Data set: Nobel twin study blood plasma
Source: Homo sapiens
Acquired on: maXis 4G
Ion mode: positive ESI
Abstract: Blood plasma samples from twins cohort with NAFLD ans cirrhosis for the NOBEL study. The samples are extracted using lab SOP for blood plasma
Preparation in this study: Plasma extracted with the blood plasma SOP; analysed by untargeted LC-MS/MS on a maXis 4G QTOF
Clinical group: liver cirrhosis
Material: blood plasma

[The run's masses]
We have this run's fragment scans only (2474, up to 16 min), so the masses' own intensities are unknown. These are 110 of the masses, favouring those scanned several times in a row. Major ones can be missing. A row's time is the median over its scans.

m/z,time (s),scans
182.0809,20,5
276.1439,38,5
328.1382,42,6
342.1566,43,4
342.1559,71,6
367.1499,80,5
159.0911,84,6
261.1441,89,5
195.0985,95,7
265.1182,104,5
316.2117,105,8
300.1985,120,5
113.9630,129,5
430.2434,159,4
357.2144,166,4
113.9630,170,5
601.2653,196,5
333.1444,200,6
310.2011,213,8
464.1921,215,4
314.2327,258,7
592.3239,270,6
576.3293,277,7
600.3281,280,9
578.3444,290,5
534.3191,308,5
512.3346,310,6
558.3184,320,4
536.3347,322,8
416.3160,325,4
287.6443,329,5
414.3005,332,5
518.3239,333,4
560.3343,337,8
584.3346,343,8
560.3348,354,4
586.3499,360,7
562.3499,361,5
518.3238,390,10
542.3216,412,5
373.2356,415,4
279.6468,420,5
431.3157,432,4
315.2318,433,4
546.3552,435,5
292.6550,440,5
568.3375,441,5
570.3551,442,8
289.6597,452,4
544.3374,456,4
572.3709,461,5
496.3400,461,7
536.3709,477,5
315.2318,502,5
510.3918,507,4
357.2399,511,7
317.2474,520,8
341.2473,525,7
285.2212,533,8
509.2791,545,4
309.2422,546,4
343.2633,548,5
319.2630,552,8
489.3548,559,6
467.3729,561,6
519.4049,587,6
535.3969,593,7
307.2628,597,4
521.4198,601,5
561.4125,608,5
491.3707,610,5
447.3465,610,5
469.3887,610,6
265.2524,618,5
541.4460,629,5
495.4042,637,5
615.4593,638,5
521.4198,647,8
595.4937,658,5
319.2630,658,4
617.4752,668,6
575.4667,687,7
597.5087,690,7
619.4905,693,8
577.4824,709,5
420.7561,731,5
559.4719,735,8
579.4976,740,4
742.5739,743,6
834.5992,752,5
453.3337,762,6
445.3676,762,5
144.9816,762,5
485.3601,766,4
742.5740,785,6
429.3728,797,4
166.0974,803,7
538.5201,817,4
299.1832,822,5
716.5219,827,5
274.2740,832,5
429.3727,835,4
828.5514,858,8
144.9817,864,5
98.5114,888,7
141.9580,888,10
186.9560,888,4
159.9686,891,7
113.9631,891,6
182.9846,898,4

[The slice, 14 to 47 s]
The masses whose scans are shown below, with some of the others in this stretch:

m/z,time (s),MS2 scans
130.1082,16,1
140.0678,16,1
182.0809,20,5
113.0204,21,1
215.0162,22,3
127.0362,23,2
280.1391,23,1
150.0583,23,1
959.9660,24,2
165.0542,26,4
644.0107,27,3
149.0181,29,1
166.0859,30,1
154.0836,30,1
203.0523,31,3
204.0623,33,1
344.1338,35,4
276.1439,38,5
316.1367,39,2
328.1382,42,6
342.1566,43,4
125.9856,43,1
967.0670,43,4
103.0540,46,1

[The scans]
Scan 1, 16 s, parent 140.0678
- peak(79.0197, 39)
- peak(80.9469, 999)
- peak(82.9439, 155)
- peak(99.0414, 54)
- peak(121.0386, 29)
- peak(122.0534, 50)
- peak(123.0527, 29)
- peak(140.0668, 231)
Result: Best ion formula, uncertain: C5H11NNaO2+. Another ion of the same compound would help confirm this. Much of the strong signal is not assigned to this ion.

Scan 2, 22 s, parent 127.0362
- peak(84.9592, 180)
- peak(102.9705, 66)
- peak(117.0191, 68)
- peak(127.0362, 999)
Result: Best ion formula, uncertain: C4H8NaO3+. A better scan would help confirm this.

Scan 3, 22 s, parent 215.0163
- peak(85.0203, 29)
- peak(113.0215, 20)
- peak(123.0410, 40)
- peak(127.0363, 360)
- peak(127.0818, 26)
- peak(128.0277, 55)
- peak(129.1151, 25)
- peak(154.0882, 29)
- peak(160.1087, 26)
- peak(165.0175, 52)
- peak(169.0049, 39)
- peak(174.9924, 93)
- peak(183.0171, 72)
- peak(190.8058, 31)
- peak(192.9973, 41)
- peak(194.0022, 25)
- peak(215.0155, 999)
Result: Ion C6H8NaO7+, likely [M+Na]+ of C6H8O7; structure open. A better scan would help confirm this. (p = 0.71).
Possible structures for C6H8O7 [M+Na]+ (probability): 11% Citric acid, O=C(O)CC(O)(CC(=O)O)C(=O)O | 89% other

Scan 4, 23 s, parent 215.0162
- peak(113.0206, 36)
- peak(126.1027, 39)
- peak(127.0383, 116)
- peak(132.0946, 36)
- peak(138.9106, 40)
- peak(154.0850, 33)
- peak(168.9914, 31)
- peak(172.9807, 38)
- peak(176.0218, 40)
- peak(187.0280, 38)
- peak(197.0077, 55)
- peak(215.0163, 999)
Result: Ion C6H8NaO7+, likely [M+Na]+ of C6H8O7; structure open.

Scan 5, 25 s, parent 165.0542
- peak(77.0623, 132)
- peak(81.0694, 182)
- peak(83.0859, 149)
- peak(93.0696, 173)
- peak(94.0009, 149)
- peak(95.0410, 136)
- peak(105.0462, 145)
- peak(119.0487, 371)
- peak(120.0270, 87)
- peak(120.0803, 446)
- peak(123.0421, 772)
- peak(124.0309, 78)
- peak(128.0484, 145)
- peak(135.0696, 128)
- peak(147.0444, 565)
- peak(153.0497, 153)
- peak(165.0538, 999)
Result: Losses from the precursor: H2O to 147.0444, CH2O2 to 119.0487. Fragments with one fitting formula: 93.0696 C7H9+.

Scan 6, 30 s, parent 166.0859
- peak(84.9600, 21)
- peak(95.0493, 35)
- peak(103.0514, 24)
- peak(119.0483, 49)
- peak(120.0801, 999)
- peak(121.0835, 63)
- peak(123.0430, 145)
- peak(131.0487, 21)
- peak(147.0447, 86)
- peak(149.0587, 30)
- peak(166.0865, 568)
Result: Fragment formulas: 123.0430 C7H7O2+, 120.0801 C8H10N+. Best structure, with high confidence: Phenylalanine, NC(Cc1ccccc1)C(=O)O (C9H11NO2, [M+H]+). (p = 0.90).
Possible structures for C9H11NO2 [M+H]+ (probability): 90% Phenylalanine, NC(Cc1ccccc1)C(=O)O | 10% other

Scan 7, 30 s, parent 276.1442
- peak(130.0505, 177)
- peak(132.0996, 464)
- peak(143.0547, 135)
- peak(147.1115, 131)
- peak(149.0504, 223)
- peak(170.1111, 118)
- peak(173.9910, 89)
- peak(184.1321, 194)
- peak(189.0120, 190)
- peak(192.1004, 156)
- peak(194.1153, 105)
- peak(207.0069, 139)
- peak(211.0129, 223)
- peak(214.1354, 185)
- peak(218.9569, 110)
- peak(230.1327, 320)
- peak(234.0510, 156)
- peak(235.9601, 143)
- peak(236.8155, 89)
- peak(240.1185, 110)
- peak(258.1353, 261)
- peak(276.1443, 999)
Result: Ion formula C12H22NO6+; adduct and structure open. A better scan would help confirm this.

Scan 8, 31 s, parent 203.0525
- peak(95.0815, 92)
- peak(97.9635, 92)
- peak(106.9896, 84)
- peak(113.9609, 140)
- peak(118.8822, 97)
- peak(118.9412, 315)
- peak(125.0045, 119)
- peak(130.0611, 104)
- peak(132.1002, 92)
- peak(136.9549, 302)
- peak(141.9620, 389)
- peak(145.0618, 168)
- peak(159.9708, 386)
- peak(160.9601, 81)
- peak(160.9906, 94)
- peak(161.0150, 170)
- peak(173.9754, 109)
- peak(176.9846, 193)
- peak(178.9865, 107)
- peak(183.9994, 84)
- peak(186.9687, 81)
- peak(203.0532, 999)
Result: Best ion formula, uncertain: C6H12NaO6+. A better scan would help confirm this. Much of the strong signal is not assigned to this ion.

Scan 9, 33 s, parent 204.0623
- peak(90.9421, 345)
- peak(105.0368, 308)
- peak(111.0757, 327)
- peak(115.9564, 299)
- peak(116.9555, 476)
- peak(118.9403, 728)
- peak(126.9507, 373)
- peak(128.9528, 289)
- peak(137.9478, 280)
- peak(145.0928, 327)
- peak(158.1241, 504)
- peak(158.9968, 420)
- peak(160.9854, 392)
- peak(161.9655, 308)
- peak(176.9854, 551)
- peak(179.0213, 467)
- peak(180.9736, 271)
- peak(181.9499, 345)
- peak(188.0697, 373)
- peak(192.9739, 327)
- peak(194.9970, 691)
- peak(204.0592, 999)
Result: Ion formula C9H11NNaO3+; adduct and structure open. Another ion of the same compound would help confirm this. Much of the strong signal is not assigned to this ion.

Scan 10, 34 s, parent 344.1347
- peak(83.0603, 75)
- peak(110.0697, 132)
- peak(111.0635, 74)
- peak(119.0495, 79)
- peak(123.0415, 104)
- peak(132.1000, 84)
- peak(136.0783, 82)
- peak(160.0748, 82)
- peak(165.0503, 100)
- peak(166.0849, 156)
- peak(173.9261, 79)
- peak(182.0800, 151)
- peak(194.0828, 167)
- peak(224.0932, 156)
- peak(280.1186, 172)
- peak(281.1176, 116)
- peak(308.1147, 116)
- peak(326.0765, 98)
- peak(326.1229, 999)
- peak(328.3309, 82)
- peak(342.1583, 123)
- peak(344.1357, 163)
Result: Ion C15H22NO8+, likely [M+H]+ of C15H21NO8; structure open. A better scan would help confirm this. (p = 0.92).
Possible structures for C15H21NO8 [M+H]+ (probability): 23% N-(1-deoxy-fructopyranos-1-yl)-tyrosine betaine, O=C(O)C(Cc1ccc(O)cc1)NCC1(O)OCC(O)C(O)C1O | 15% N-Fructosyl tyrosine, O=C(O)C(Cc1ccc(O)cc1)NCC1(O)OC(CO)C(O)C1O | 62% other

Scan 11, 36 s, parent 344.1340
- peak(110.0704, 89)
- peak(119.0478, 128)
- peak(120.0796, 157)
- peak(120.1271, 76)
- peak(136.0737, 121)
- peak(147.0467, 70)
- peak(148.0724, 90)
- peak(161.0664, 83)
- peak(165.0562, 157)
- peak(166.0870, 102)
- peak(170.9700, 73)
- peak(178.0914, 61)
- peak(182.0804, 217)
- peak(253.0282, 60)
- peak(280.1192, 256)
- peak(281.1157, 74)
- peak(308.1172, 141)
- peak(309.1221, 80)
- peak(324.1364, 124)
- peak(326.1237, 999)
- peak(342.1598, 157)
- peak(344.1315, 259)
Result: Ion C15H22NO8+, likely [M+H]+ of C15H21NO8; structure open. A better scan would help confirm this. (p = 0.74)

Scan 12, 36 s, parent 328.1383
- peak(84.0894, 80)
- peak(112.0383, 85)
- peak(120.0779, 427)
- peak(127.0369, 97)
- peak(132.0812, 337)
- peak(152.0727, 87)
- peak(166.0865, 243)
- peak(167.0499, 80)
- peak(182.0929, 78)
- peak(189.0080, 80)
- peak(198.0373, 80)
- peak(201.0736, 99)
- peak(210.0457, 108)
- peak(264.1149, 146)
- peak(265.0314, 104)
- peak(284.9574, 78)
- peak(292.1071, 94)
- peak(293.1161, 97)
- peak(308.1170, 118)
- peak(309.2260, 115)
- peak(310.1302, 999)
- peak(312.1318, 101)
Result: Ion formula C15H22NO7+; adduct and structure open. A better scan would help confirm this.

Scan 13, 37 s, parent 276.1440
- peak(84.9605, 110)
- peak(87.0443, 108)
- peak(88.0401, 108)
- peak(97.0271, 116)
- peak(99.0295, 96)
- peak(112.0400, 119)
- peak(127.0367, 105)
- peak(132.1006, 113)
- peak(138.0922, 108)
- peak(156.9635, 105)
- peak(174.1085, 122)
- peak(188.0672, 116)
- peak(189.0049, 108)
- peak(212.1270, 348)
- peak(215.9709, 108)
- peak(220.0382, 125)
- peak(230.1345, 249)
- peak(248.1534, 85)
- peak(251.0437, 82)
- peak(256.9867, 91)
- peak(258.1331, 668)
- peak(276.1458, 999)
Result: Losses from the precursor: H2O to 258.1331, CH2O2 + H2O to 212.1270. Fragments with one fitting formula: 87.0443 C4H7O2+.

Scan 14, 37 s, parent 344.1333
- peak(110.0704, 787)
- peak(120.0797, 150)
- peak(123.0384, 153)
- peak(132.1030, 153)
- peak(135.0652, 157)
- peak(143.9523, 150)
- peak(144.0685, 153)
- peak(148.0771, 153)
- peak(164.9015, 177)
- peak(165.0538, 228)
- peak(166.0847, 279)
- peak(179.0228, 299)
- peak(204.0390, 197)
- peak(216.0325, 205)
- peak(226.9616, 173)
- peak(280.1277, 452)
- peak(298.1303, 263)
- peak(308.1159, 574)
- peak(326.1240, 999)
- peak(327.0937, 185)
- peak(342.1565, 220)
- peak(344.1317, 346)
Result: Assigned ions: 165.0538 C9H9O3+, 135.0652 C5H11O4+, 120.0797 C8H10N+. Best ion formula, uncertain: C15H22NO8+.

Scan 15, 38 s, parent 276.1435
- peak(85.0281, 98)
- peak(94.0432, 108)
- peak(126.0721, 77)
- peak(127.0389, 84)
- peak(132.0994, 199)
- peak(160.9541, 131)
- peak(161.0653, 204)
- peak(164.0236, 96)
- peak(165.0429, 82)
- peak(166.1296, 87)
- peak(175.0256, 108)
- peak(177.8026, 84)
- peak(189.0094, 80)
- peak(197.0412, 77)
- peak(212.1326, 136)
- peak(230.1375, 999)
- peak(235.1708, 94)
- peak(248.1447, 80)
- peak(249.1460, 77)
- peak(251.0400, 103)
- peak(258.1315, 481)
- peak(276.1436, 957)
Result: Peaks explained: 230.1375 C11H20NO4+, 85.0281 C4H5O2+. Best ion formula, uncertain: C12H22NO6+.

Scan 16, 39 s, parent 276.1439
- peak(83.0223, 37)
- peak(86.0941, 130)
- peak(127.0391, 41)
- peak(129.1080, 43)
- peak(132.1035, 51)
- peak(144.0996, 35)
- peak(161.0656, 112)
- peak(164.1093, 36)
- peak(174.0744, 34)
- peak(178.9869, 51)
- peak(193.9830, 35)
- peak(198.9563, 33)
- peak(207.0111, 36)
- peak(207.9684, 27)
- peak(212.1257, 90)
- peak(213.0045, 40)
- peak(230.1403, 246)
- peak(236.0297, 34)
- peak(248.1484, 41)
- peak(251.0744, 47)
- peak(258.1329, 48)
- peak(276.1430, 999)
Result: Fragment formulas: 258.1329 C12H20NO5+, 127.0391 C6H7O3+. Best ion formula, uncertain: C12H22NO6+.

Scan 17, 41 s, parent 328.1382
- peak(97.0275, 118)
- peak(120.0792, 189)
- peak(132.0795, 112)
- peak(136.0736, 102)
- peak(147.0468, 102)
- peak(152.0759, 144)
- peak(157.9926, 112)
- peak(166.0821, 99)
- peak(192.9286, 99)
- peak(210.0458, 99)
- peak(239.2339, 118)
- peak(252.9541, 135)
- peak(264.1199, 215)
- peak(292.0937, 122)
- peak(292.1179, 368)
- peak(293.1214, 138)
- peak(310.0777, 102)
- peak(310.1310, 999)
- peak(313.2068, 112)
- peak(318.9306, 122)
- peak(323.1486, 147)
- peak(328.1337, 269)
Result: Ion formula C15H22NO7+; adduct and structure open. A better scan would help confirm this.

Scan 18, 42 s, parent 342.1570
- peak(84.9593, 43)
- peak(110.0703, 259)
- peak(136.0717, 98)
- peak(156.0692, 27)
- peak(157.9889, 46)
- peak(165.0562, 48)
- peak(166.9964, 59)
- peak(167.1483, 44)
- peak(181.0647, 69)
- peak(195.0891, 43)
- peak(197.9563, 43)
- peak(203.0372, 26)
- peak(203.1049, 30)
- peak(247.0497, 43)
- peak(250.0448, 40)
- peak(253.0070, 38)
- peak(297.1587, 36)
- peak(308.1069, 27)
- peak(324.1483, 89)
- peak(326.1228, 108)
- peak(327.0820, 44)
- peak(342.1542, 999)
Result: Best ion formula, uncertain: C17H20N5O3+. A better scan would help confirm this. (p = 0.77)

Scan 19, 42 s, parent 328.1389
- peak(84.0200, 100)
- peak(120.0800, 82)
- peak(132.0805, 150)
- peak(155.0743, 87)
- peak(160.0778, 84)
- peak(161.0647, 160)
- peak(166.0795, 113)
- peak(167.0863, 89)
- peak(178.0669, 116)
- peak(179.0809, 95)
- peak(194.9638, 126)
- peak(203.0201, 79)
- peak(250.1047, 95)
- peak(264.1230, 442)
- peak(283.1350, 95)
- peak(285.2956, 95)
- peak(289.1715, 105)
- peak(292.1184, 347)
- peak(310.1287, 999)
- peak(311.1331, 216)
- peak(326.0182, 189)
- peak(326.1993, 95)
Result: Assigned ions: 310.1287 C15H20NO6+, 264.1230 C14H18NO4+. Best ion formula, uncertain: C15H22NO7+. (p = 0.53)

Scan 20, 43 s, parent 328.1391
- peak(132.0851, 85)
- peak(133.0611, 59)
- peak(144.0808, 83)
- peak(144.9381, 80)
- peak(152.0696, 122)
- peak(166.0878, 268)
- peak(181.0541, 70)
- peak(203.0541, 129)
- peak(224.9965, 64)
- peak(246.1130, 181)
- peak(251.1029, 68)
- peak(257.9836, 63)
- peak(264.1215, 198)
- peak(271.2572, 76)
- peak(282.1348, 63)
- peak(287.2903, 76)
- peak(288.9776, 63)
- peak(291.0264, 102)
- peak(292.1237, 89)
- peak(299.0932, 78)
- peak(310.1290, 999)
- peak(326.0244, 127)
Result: Fragments: 264.1215 C14H18NO4+, 203.0541 C8H11O6+. Ion C15H22NO7+, likely [M+H]+ of C15H21NO7; structure open.

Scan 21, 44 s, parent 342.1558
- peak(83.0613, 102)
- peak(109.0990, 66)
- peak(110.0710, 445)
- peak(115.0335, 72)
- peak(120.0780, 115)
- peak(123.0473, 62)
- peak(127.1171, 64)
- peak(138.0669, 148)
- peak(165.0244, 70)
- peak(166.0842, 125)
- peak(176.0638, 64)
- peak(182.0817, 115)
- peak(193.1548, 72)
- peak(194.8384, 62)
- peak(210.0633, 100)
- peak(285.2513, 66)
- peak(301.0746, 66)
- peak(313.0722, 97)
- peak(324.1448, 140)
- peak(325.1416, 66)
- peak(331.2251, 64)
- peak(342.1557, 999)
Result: Fragments: 324.1448 C17H18N5O2+, 110.0710 C5H8N3+. Best ion formula, uncertain: C17H20N5O3+.

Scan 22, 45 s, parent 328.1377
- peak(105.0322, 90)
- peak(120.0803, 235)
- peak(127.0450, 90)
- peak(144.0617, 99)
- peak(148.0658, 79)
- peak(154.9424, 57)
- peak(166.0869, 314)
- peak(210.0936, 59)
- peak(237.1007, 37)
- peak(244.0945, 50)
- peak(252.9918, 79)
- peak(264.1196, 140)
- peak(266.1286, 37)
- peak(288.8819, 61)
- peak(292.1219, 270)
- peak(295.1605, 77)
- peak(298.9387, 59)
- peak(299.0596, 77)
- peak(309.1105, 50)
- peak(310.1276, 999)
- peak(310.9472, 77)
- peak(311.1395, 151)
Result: Ion C15H22NO7+, likely [M+H]+ of C15H21NO7; structure open. A better scan would help confirm this. (p = 0.77)

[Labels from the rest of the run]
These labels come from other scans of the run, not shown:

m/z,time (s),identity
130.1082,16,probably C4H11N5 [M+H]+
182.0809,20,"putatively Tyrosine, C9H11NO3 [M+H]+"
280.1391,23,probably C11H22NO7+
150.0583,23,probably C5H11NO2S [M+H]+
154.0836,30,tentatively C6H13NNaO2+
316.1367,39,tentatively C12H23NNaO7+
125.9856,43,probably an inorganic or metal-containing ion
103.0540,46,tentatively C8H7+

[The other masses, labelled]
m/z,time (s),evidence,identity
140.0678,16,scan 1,tentatively C5H11NNaO2+ (the spectrum may be mixed)
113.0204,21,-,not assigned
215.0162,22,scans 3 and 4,probably C6H8O7 [M+Na]+
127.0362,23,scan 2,tentatively C4H8NaO3+
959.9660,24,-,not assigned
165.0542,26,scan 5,not assigned
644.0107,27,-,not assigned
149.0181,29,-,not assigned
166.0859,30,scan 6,"Phenylalanine, C9H11NO2 [M+H]+"
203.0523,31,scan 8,tentatively C6H12NaO6+ (the spectrum may be mixed)
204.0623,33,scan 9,probably C9H11NNaO3+ (the spectrum may be mixed)
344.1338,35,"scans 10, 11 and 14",probably C15H21NO8 [M+H]+
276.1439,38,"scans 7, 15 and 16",probably C12H22NO6+
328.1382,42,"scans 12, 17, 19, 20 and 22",probably C15H21NO7 [M+H]+
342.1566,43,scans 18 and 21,tentatively C17H20N5O3+
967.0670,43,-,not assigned